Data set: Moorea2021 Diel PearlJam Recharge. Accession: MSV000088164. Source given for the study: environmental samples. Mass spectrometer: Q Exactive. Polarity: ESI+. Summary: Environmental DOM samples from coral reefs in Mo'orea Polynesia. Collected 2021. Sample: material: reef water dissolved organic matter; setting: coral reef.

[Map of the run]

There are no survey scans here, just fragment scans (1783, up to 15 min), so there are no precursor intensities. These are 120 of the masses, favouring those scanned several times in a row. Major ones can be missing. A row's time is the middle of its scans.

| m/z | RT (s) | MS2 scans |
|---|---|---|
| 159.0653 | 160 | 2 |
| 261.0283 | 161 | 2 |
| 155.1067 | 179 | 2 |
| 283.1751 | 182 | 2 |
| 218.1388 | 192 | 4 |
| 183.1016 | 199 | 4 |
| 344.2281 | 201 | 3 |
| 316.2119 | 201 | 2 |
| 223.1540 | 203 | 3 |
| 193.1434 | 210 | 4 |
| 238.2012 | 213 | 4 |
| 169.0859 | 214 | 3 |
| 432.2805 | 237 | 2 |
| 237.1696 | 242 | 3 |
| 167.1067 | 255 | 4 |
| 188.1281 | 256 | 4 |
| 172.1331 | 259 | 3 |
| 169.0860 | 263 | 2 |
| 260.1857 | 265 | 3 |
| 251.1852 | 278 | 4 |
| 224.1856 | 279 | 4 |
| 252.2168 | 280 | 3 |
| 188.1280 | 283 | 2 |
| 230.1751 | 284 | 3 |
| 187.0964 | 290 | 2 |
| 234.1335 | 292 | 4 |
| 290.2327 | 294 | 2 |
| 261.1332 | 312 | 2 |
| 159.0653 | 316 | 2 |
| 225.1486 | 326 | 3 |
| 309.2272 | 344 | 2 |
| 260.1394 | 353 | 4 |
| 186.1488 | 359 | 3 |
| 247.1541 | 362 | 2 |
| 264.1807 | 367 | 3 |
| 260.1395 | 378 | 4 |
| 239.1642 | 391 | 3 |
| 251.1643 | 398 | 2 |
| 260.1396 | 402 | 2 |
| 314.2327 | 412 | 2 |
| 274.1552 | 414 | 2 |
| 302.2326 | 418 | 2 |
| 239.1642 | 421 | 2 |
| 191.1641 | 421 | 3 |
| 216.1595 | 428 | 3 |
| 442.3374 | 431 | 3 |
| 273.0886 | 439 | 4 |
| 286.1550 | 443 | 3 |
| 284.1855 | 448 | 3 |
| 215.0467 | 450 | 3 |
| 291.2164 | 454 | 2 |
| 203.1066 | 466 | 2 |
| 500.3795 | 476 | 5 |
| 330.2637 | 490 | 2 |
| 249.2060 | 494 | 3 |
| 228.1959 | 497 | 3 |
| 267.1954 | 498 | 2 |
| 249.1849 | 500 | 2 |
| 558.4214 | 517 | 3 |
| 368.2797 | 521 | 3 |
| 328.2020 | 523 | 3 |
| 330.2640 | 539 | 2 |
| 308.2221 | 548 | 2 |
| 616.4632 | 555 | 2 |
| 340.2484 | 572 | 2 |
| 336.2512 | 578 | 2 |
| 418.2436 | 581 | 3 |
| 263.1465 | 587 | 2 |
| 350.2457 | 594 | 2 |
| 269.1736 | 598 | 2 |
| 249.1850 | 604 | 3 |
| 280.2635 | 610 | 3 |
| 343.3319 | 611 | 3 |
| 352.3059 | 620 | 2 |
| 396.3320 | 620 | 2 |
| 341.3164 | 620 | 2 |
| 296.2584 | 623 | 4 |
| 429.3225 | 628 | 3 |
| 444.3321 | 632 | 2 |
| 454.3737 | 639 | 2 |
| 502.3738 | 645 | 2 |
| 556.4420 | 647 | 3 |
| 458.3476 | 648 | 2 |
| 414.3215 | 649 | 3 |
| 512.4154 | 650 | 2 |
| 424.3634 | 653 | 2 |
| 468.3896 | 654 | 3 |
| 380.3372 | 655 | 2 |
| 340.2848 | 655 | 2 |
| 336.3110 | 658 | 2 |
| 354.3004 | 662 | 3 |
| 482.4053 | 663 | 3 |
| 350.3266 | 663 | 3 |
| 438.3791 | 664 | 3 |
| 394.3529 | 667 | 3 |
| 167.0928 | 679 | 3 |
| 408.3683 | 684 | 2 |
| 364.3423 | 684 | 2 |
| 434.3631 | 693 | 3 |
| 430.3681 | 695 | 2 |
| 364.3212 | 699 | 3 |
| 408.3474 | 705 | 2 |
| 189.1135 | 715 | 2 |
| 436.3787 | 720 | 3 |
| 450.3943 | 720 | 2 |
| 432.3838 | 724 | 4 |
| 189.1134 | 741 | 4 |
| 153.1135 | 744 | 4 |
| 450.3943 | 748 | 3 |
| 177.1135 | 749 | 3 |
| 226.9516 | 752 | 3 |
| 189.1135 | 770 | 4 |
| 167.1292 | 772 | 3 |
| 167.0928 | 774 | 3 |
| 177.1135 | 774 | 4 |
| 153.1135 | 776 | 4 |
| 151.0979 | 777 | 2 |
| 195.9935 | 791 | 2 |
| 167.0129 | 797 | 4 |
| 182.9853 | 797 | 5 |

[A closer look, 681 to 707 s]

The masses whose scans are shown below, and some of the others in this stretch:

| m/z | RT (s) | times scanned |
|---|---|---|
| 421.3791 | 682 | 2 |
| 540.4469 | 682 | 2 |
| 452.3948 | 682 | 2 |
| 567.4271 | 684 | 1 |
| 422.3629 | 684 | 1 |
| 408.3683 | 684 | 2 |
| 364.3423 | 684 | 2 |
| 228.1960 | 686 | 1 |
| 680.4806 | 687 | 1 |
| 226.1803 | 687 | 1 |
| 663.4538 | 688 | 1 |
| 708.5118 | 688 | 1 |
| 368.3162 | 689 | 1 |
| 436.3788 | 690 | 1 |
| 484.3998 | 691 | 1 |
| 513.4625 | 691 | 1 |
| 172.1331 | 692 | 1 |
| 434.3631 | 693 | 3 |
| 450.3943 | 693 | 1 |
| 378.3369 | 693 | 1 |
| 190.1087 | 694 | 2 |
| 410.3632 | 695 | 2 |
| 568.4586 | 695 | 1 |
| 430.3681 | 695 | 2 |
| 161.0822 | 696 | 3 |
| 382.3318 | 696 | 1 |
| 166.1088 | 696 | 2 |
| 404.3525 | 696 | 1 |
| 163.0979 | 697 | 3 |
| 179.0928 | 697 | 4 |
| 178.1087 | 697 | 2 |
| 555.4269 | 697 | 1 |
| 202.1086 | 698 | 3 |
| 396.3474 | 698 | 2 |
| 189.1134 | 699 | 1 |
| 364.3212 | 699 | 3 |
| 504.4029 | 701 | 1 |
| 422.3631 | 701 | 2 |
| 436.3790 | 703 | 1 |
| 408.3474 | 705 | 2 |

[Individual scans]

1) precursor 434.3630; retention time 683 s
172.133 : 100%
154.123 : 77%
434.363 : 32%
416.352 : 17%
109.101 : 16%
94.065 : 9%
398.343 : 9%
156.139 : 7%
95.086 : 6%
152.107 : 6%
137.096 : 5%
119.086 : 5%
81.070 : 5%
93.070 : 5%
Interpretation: Composition C27H48NO3+; not identified further.
Fragment ions: m/z 434.363 C27H48NO3+ precursor; m/z 416.352 C27H46NO2+ (loss of H2O); m/z 398.343 C27H44NO+ (loss of 2 H2O); m/z 172.133 C9H18NO2+; m/z 156.139 C9H18NO+; m/z 154.123 C9H16NO+; m/z 152.107 C9H14NO+; m/z 137.096 C9H13O+; m/z 119.086 C9H11+; m/z 109.101 C8H13+; m/z 95.086 C7H11+; m/z 94.065 C6H8N+; m/z 93.070 C7H9+; m/z 81.070 C6H9+

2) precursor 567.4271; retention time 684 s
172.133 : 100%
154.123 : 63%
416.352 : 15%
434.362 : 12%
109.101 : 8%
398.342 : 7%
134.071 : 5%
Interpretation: Low-mass fragments fit 172.133 C9H18NO2+, 154.123 C9H16NO+, 109.101 C8H13+. Formula candidates: C34H55N4O3+, score 0.28. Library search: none.

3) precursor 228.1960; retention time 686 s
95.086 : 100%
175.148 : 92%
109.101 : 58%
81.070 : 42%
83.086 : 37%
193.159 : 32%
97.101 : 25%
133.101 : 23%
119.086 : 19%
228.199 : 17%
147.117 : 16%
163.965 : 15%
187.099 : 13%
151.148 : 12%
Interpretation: Composition C13H26NO2+; not identified further. Class: Fatty Acyls.
Fragment ions: m/z 228.199 C13H26NO2+ precursor; m/z 193.159 C13H21O+ (loss of H2O + NH3); m/z 175.148 C13H19+ (loss of 2 H2O + NH3); m/z 151.148 C11H19+ (loss of C2H7NO2); m/z 147.117 C11H15+; m/z 133.101 C10H13+; m/z 119.086 C9H11+; m/z 109.101 C8H13+; m/z 97.101 C7H13+; m/z 95.086 C7H11+; m/z 83.086 C6H11+; m/z 81.070 C6H9+

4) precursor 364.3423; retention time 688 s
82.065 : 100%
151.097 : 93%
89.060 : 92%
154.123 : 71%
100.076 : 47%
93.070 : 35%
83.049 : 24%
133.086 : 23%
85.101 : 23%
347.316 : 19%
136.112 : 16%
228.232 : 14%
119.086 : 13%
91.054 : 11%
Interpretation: Composition C20H46NO4+; not identified further. Class: Organooxygen compounds.
Fragment ions: m/z 347.316 C20H43O4+ (loss of NH3); m/z 154.123 C9H16NO+; m/z 151.097 C6H15O4+; m/z 119.086 C9H11+; m/z 93.070 C7H9+; m/z 91.054 C7H7+; m/z 85.101 C6H13+; m/z 83.049 C5H7O+

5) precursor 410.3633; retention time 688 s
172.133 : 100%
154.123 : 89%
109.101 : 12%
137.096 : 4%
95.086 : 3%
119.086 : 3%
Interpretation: C25H48NO3+; most likely C25H47NO3 as [M+H]+. No structure assigned.
Fragment ions: m/z 172.133 C9H18NO2+; m/z 154.123 C9H16NO+; m/z 137.096 C9H13O+; m/z 109.101 C8H13+
Ranked candidates for C25H47NO3 [M+H]+: CCCCCCCCCCCCCCCC(=O)NCC1(CC(=O)O)CCCCC1 (in silico) (0.15); 2-(hexadecanoylamino)-6-methyl-5-methylideneheptanoic acid, C=C(CCC(NC(=O)CCCCCCCCCCCCCCC)C(=O)O)C(C)C (0.05); none of these (0.80)

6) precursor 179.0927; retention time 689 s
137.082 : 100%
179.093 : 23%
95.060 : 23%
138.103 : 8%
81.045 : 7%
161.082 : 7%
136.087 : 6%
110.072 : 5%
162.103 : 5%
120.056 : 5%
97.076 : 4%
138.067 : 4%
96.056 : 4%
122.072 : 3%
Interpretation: Composition C8H11N4O+; not identified further.
Fragment ions: m/z 179.093 C8H11N4O+ precursor; m/z 161.082 C8H9N4+ (loss of H2O); m/z 138.067 C6H8N3O+ (loss of C2H3N); m/z 137.082 C6H9N4+ (loss of C2H2O); m/z 136.087 C7H10N3+ (loss of HNCO); m/z 120.056 C6H6N3+ (loss of C2H5NO); m/z 110.072 C5H8N3+ (loss of C3H3NO); m/z 97.076 C5H9N2+ (loss of C3H2N2O); m/z 95.060 C5H7N2+ (loss of C3H4N2O); m/z 81.045 C4H5N2+ (loss of C4H6N2O)

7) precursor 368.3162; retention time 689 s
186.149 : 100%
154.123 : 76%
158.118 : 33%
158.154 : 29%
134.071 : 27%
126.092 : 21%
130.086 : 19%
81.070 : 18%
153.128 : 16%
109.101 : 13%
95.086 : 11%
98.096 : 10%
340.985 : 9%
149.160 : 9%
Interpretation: Composition C22H42NO3+; not identified further.
Fragment ions: m/z 186.149 C10H20NO2+; m/z 158.154 C9H20NO+; m/z 158.118 C8H16NO2+; m/z 154.123 C9H16NO+; m/z 153.128 C10H17O+; m/z 130.086 C6H12NO2+; m/z 126.092 C7H12NO+; m/z 109.101 C8H13+; m/z 98.096 C6H12N+; m/z 95.086 C7H11+; m/z 81.070 C6H9+

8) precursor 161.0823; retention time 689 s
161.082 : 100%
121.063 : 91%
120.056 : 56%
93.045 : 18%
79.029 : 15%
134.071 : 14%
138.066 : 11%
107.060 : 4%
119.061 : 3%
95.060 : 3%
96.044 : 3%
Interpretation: Composition C8H9N4+; not identified further.
Fragment ions: m/z 161.082 C8H9N4+ precursor; m/z 134.071 C7H8N3+ (loss of HCN); m/z 121.063 C6H7N3+•; m/z 120.056 C6H6N3+ (loss of C2H3N); m/z 93.045 C5H5N2+ (loss of C3H4N2); m/z 79.029 C4H3N2+ (loss of C4H6N2)

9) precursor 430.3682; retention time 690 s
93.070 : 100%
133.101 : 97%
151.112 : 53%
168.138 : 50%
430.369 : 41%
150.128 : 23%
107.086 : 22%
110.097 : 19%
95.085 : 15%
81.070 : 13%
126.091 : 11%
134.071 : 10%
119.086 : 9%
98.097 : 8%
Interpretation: Composition C28H48NO2+; not identified further.
Fragment ions: m/z 430.369 C28H48NO2+ precursor; m/z 168.138 C10H18NO+; m/z 151.112 C10H15O+; m/z 150.128 C10H16N+; m/z 133.101 C10H13+; m/z 126.091 C7H12NO+; m/z 119.086 C9H11+; m/z 110.097 C7H12N+; m/z 107.086 C8H11+; m/z 98.097 C6H12N+; m/z 95.085 C7H11+; m/z 93.070 C7H9+; m/z 81.070 C6H9+

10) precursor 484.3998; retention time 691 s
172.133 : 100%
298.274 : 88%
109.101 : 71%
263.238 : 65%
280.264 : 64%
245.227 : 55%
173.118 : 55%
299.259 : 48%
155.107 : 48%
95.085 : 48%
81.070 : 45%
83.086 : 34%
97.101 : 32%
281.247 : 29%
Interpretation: Tentative composition C28H54NO5+.
Fragment ions: m/z 299.259 C18H35O3+; m/z 298.274 C18H36NO2+; m/z 280.264 C18H34NO+; m/z 263.238 C18H31O+; m/z 245.227 C18H29+; m/z 173.118 C9H17O3+; m/z 172.133 C9H18NO2+; m/z 155.107 C9H15O2+; m/z 109.101 C8H13+; m/z 97.101 C7H13+; m/z 95.085 C7H11+; m/z 83.086 C6H11+; m/z 81.070 C6H9+

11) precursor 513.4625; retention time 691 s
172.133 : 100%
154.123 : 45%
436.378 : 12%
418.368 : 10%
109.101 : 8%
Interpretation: Composition C30H61N2O4+; not identified further.
Fragment ions: m/z 436.378 C27H50NO3+; m/z 418.368 C27H48NO2+; m/z 172.133 C9H18NO2+; m/z 154.123 C9H16NO+; m/z 109.101 C8H13+

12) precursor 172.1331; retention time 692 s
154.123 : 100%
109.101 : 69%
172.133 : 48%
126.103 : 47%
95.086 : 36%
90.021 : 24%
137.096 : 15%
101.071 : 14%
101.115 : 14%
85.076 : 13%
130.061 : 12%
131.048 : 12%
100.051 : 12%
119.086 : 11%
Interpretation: C9H18NO2+; most likely C9H17NO2 as [M+H]+. No structure assigned.
Fragment ions: m/z 172.133 C9H18NO2+ precursor; m/z 154.123 C9H16NO+ (loss of H2O); m/z 137.096 C9H13O+ (loss of H2O + NH3); m/z 119.086 C9H11+ (loss of 2 H2O + NH3); m/z 109.101 C8H13+ (loss of CH5NO2); m/z 95.086 C7H11+ (loss of C2H7NO2)

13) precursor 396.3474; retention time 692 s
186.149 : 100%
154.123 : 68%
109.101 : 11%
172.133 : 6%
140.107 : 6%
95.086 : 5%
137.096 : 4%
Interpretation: C24H46NO3+; most likely C24H45NO3 as [M+H]+. No structure assigned.
Fragment ions: m/z 186.149 C10H20NO2+; m/z 172.133 C9H18NO2+; m/z 154.123 C9H16NO+; m/z 140.107 C8H14NO+; m/z 109.101 C8H13+; m/z 95.086 C7H11+
Ranked candidates for C24H45NO3 [M+H]+: CCCCCCCCCCCCCCC(=O)NCC1(CC(=O)O)CCCCC1 (in silico) (0.09); CCCCCCCCCCCCCC(=O)NCC1(CC(=O)OC)CCCCC1 (in silico) (0.03); none of these (0.88)

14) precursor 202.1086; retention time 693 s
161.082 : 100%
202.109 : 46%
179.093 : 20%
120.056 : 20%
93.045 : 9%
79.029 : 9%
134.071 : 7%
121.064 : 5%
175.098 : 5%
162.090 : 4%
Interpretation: Composition C10H12N5+; not identified further.
Fragment ions: m/z 202.109 C10H12N5+ precursor; m/z 175.098 C9H11N4+ (loss of HCN); m/z 161.082 C8H9N4+ (loss of C2H3N); m/z 134.071 C7H8N3+ (loss of C3H4N2); m/z 120.056 C6H6N3+ (loss of C4H6N2); m/z 93.045 C5H5N2+; m/z 79.029 C4H3N2+

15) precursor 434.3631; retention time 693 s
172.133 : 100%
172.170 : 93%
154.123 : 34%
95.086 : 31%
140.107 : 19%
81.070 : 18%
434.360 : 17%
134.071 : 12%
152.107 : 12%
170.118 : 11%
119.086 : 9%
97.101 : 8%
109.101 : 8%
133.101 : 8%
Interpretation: Composition C27H48NO3+; not identified further.
Fragment ions: m/z 434.360 C27H48NO3+ precursor; m/z 172.170 C10H22NO+; m/z 172.133 C9H18NO2+; m/z 170.118 C9H16NO2+; m/z 154.123 C9H16NO+; m/z 152.107 C9H14NO+; m/z 140.107 C8H14NO+; m/z 133.101 C10H13+; m/z 119.086 C9H11+; m/z 109.101 C8H13+; m/z 97.101 C7H13+; m/z 95.086 C7H11+; m/z 81.070 C6H9+

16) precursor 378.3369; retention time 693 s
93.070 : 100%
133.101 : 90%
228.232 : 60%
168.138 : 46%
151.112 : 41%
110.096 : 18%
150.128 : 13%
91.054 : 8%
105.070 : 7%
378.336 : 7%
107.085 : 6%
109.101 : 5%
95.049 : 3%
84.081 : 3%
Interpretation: Composition C24H44NO2+; not identified further.
Fragment ions: m/z 378.336 C24H44NO2+ precursor; m/z 228.232 C14H30NO+; m/z 168.138 C10H18NO+; m/z 151.112 C10H15O+; m/z 150.128 C10H16N+; m/z 133.101 C10H13+; m/z 110.096 C7H12N+; m/z 109.101 C8H13+; m/z 107.085 C8H11+; m/z 105.070 C8H9+; m/z 93.070 C7H9+; m/z 91.054 C7H7+

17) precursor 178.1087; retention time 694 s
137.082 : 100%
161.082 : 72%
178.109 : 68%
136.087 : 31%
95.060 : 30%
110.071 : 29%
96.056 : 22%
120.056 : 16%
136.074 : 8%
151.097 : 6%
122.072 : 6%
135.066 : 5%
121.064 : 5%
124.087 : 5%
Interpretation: Composition C8H12N5+; not identified further.
Fragment ions: m/z 178.109 C8H12N5+ precursor; m/z 161.082 C8H9N4+ (loss of NH3); m/z 151.097 C7H11N4+ (loss of HCN); m/z 137.082 C6H9N4+ (loss of C2H3N); m/z 136.087 C7H10N3+ (loss of CH2N2); m/z 135.066 C6H7N4+ (loss of C2H5N); m/z 124.087 C6H10N3+ (loss of C2H2N2); m/z 122.072 C6H8N3+ (loss of C2H4N2); m/z 120.056 C6H6N3+ (loss of C2H6N2); m/z 110.071 C5H8N3+ (loss of C3H4N2); m/z 96.056 C4H6N3+ (loss of C4H6N2); m/z 95.060 C5H7N2+ (loss of C3H5N3)

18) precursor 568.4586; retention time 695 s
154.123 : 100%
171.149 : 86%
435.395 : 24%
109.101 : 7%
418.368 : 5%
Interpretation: Low-mass fragments fit 171.149 C9H19N2O+, 154.123 C9H16NO+, 109.101 C8H13+. Formula candidates: C34H58N5O2+, score 0.16. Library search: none.

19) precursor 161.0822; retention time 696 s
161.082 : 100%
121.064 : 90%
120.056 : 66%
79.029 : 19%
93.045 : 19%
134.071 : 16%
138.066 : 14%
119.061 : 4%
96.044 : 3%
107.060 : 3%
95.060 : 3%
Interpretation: Composition C8H9N4+; not identified further.
Fragment ions: m/z 161.082 C8H9N4+ precursor; m/z 134.071 C7H8N3+ (loss of HCN); m/z 121.064 C6H7N3+•; m/z 120.056 C6H6N3+ (loss of C2H3N); m/z 119.061 C7H7N2+ (loss of CH2N2); m/z 93.045 C5H5N2+ (loss of C3H4N2); m/z 79.029 C4H3N2+ (loss of C4H6N2)

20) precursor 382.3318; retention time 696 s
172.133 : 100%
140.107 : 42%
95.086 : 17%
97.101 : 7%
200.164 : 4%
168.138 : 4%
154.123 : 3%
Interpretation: C23H44NO3+; most likely C23H43NO3 as [M+H]+. No structure assigned.
Fragment ions: m/z 172.133 C9H18NO2+; m/z 140.107 C8H14NO+; m/z 97.101 C7H13+; m/z 95.086 C7H11+

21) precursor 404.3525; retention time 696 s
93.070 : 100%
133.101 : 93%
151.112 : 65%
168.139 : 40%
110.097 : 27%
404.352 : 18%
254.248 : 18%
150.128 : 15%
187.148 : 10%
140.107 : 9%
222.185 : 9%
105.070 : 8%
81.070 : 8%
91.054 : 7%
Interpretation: Tentative composition C26H46NO2+.
Fragment ions: m/z 404.352 C26H46NO2+ precursor; m/z 254.248 C16H32NO+; m/z 222.185 C14H24NO+; m/z 187.148 C14H19+; m/z 168.139 C10H18NO+; m/z 151.112 C10H15O+; m/z 150.128 C10H16N+; m/z 140.107 C8H14NO+; m/z 133.101 C10H13+; m/z 110.097 C7H12N+; m/z 105.070 C8H9+; m/z 93.070 C7H9+; m/z 91.054 C7H7+; m/z 81.070 C6H9+

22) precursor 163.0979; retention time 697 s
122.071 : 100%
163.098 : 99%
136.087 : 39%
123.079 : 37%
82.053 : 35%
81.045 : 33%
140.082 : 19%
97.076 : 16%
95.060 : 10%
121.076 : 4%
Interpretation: Composition C8H11N4+; not identified further.
Fragment ions: m/z 163.098 C8H11N4+ precursor; m/z 136.087 C7H10N3+ (loss of HCN); m/z 123.079 C6H9N3+•; m/z 122.071 C6H8N3+ (loss of C2H3N); m/z 97.076 C5H9N2+ (loss of C3H2N2); m/z 95.060 C5H7N2+ (loss of C3H4N2); m/z 81.045 C4H5N2+ (loss of C4H6N2)

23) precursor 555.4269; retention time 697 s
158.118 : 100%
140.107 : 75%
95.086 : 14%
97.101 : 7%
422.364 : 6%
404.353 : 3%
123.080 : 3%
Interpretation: Tentative composition C33H55N4O3+.
Fragment ions: m/z 422.364 C26H48NO3+; m/z 158.118 C8H16NO2+; m/z 140.107 C8H14NO+; m/z 97.101 C7H13+; m/z 95.086 C7H11+

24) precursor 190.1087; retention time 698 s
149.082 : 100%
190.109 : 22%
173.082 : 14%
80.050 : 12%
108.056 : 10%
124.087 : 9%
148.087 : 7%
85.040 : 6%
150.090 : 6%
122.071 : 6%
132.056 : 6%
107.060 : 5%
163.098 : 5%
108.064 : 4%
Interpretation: Composition C9H12N5+; not identified further.
Fragment ions: m/z 190.109 C9H12N5+ precursor; m/z 173.082 C9H9N4+ (loss of NH3); m/z 163.098 C8H11N4+ (loss of HCN); m/z 149.082 C7H9N4+ (loss of C2H3N); m/z 148.087 C8H10N3+ (loss of CH2N2); m/z 132.056 C7H6N3+ (loss of C2H6N2); m/z 124.087 C6H10N3+ (loss of C3H2N2); m/z 122.071 C6H8N3+ (loss of C3H4N2); m/z 108.056 C5H6N3+ (loss of C4H6N2); m/z 107.060 C6H7N2+ (loss of C3H5N3); m/z 80.050 C5H6N+

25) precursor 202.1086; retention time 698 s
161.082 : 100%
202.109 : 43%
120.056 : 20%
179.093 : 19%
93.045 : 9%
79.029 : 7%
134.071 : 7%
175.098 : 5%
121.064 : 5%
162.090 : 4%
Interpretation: Composition C10H12N5+; not identified further.
Fragment ions: m/z 202.109 C10H12N5+ precursor; m/z 175.098 C9H11N4+ (loss of HCN); m/z 161.082 C8H9N4+ (loss of C2H3N); m/z 134.071 C7H8N3+ (loss of C3H4N2); m/z 120.056 C6H6N3+ (loss of C4H6N2); m/z 93.045 C5H5N2+; m/z 79.029 C4H3N2+

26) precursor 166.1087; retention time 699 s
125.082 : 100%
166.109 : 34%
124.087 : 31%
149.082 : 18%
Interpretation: Composition C7H12N5+; not identified further.
Fragment ions: m/z 166.109 C7H12N5+ precursor; m/z 149.082 C7H9N4+ (loss of NH3); m/z 125.082 C5H9N4+ (loss of C2H3N); m/z 124.087 C6H10N3+ (loss of CH2N2)

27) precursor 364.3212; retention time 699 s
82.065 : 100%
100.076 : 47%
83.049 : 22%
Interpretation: Composition C23H42NO2+; not identified further.
Fragment ions: m/z 100.076 C5H10NO+; m/z 83.049 C5H7O+; m/z 82.065 C5H8N+

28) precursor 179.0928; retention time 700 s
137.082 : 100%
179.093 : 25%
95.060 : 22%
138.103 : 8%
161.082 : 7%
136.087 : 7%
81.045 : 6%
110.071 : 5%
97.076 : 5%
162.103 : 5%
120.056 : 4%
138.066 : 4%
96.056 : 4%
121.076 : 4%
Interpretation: Composition C8H11N4O+; not identified further.
Fragment ions: m/z 179.093 C8H11N4O+ precursor; m/z 161.082 C8H9N4+ (loss of H2O); m/z 138.066 C6H8N3O+ (loss of C2H3N); m/z 137.082 C6H9N4+ (loss of C2H2O); m/z 136.087 C7H10N3+ (loss of HNCO); m/z 120.056 C6H6N3+ (loss of C2H5NO); m/z 110.071 C5H8N3+ (loss of C3H3NO); m/z 97.076 C5H9N2+ (loss of C3H2N2O); m/z 96.056 C4H6N3+ (loss of C4H5NO); m/z 95.060 C5H7N2+ (loss of C3H4N2O); m/z 81.045 C4H5N2+ (loss of C4H6N2O)

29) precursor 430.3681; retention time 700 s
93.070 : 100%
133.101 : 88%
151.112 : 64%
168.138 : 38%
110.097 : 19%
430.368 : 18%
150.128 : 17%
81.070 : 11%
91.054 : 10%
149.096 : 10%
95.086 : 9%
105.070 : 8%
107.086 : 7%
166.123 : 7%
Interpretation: Composition C28H48NO2+; not identified further.
Fragment ions: m/z 430.368 C28H48NO2+ precursor; m/z 168.138 C10H18NO+; m/z 166.123 C10H16NO+; m/z 151.112 C10H15O+; m/z 150.128 C10H16N+; m/z 149.096 C10H13O+; m/z 133.101 C10H13+; m/z 110.097 C7H12N+; m/z 107.086 C8H11+; m/z 105.070 C8H9+; m/z 95.086 C7H11+; m/z 93.070 C7H9+; m/z 91.054 C7H7+; m/z 81.070 C6H9+

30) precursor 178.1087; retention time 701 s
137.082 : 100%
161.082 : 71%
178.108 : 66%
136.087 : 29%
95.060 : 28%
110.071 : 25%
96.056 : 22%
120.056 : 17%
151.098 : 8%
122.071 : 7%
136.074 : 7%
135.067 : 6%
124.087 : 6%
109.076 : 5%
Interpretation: Composition C8H12N5+; not identified further.
Fragment ions: m/z 178.108 C8H12N5+ precursor; m/z 161.082 C8H9N4+ (loss of NH3); m/z 151.098 C7H11N4+ (loss of HCN); m/z 137.082 C6H9N4+ (loss of C2H3N); m/z 136.087 C7H10N3+ (loss of CH2N2); m/z 135.067 C6H7N4+ (loss of C2H5N); m/z 124.087 C6H10N3+ (loss of C2H2N2); m/z 122.071 C6H8N3+ (loss of C2H4N2); m/z 120.056 C6H6N3+ (loss of C2H6N2); m/z 110.071 C5H8N3+ (loss of C3H4N2); m/z 109.076 C6H9N2+ (loss of C2H3N3); m/z 96.056 C4H6N3+ (loss of C4H6N2); m/z 95.060 C5H7N2+ (loss of C3H5N3)

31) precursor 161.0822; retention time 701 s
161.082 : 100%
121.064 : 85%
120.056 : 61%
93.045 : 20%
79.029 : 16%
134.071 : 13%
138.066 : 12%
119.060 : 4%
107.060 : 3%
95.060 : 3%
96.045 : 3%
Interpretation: Composition C8H9N4+; not identified further.
Fragment ions: m/z 161.082 C8H9N4+ precursor; m/z 134.071 C7H8N3+ (loss of HCN); m/z 121.064 C6H7N3+•; m/z 120.056 C6H6N3+ (loss of C2H3N); m/z 119.060 C7H7N2+ (loss of CH2N2); m/z 93.045 C5H5N2+ (loss of C3H4N2); m/z 79.029 C4H3N2+ (loss of C4H6N2)

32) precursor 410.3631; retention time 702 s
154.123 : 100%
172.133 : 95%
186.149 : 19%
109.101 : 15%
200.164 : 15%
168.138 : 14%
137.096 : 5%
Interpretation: C25H48NO3+; most likely C25H47NO3 as [M+H]+. No structure assigned.
Fragment ions: m/z 200.164 C11H22NO2+; m/z 186.149 C10H20NO2+; m/z 172.133 C9H18NO2+; m/z 168.138 C10H18NO+; m/z 154.123 C9H16NO+; m/z 137.096 C9H13O+; m/z 109.101 C8H13+
Ranked candidates for C25H47NO3 [M+H]+: CCCCCCCCCCCCCCCC(=O)NCC1(CC(=O)O)CCCCC1 (in silico) (0.15); 2-(hexadecanoylamino)-6-methyl-5-methylideneheptanoic acid, C=C(CCC(NC(=O)CCCCCCCCCCCCCCC)C(=O)O)C(C)C (0.05); none of these (0.80)

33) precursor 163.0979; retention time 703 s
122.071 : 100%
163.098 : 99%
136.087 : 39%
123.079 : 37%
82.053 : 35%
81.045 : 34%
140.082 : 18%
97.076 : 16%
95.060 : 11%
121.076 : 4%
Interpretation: Composition C8H11N4+; not identified further.
Fragment ions: m/z 163.098 C8H11N4+ precursor; m/z 136.087 C7H10N3+ (loss of HCN); m/z 123.079 C6H9N3+•; m/z 122.071 C6H8N3+ (loss of C2H3N); m/z 121.076 C7H9N2+ (loss of CH2N2); m/z 97.076 C5H9N2+ (loss of C3H2N2); m/z 95.060 C5H7N2+ (loss of C3H4N2); m/z 81.045 C4H5N2+ (loss of C4H6N2)

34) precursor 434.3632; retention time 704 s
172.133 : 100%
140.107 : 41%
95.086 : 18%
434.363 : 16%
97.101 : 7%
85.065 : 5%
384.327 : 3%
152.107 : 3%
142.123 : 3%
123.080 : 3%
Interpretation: Tentative composition C27H48NO3+.
Fragment ions: m/z 434.363 C27H48NO3+ precursor; m/z 172.133 C9H18NO2+; m/z 140.107 C8H14NO+; m/z 97.101 C7H13+; m/z 95.086 C7H11+; m/z 85.065 C5H9O+

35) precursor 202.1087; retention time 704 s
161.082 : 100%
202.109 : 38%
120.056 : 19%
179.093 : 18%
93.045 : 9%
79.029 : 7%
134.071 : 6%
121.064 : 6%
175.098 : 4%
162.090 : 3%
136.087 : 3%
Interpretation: Composition C10H12N5+; not identified further.
Fragment ions: m/z 202.109 C10H12N5+ precursor; m/z 175.098 C9H11N4+ (loss of HCN); m/z 161.082 C8H9N4+ (loss of C2H3N); m/z 134.071 C7H8N3+ (loss of C3H4N2); m/z 120.056 C6H6N3+ (loss of C4H6N2); m/z 93.045 C5H5N2+; m/z 79.029 C4H3N2+

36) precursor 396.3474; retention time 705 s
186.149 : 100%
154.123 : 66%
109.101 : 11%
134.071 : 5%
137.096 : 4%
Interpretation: C24H46NO3+; most likely C24H45NO3 as [M+H]+. No structure assigned.
Fragment ions: m/z 186.149 C10H20NO2+; m/z 154.123 C9H16NO+; m/z 109.101 C8H13+
Ranked candidates for C24H45NO3 [M+H]+: CCCCCCCCCCCCCCC(=O)NCC1(CC(=O)O)CCCCC1 (in silico) (0.09); CCCCCCCCCCCCCC(=O)NCC1(CC(=O)OC)CCCCC1 (in silico) (0.03); none of these (0.88)

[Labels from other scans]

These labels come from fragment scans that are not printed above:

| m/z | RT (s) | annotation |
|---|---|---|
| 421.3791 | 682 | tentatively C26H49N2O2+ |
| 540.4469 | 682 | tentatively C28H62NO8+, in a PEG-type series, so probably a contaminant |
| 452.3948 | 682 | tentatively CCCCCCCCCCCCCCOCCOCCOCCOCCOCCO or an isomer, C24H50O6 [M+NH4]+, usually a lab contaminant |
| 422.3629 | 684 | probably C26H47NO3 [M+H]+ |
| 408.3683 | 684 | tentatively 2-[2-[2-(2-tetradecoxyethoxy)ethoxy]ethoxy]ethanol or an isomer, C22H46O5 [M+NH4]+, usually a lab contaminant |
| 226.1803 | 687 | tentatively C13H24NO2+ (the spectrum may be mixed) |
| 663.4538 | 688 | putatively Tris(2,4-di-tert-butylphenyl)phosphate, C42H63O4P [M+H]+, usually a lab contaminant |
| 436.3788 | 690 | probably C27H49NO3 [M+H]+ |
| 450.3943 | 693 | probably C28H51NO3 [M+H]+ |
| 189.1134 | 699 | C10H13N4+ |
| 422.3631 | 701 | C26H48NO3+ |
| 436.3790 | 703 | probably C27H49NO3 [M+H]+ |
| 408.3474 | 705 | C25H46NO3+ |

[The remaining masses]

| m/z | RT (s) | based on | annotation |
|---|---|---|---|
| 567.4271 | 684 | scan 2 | not assigned |
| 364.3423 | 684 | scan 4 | C20H46NO4+, in a PEG-type series, so probably a contaminant |
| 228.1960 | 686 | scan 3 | C13H26NO2+ |
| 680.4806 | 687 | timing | probably [M+NH4]+ of the molecule that gives 663.4538 (putatively Tris(2,4-di-tert-butylphenyl)phosphate), usually a lab contaminant |
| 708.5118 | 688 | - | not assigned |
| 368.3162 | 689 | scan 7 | C22H42NO3+ |
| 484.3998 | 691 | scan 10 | tentatively C28H54NO5+ |
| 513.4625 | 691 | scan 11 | C30H61N2O4+ |
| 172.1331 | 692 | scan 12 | probably C9H17NO2 [M+H]+ |
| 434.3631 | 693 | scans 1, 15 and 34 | C27H48NO3+ |
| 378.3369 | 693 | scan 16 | C24H44NO2+ |
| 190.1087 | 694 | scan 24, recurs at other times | C9H12N5+ (perhaps background, or a peak's tail) |
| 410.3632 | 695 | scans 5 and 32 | probably C25H47NO3 [M+H]+ |
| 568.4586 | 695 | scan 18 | not assigned |
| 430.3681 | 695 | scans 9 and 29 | C28H48NO2+ |
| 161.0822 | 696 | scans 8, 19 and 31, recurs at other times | C8H9N4+ (perhaps background, or a peak's tail) |
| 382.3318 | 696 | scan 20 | probably C23H43NO3 [M+H]+ |
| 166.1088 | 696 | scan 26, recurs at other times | C7H12N5+ (perhaps background, or a peak's tail) |
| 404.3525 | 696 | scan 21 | tentatively C26H46NO2+ |
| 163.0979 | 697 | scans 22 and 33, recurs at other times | C8H11N4+ (perhaps background, or a peak's tail) |
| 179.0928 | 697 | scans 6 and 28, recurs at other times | C8H11N4O+ (perhaps background, or a peak's tail) |
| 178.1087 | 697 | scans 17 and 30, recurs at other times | C8H12N5+ (perhaps background, or a peak's tail) |
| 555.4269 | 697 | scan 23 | tentatively C33H55N4O3+ |
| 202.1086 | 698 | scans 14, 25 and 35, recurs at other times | C10H12N5+ (perhaps background, or a peak's tail) |
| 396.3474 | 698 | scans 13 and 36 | probably C24H45NO3 [M+H]+ |
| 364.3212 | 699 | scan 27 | C23H42NO2+ |
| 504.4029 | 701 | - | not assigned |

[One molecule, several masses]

- At 688 s, 2 masses probably come from one molecule, putatively Tris(2,4-di-tert-butylphenyl)phosphate (C42H63O4P), usually a lab contaminant: 663.4538 [M+H]+ and 680.4806 [M+NH4]+.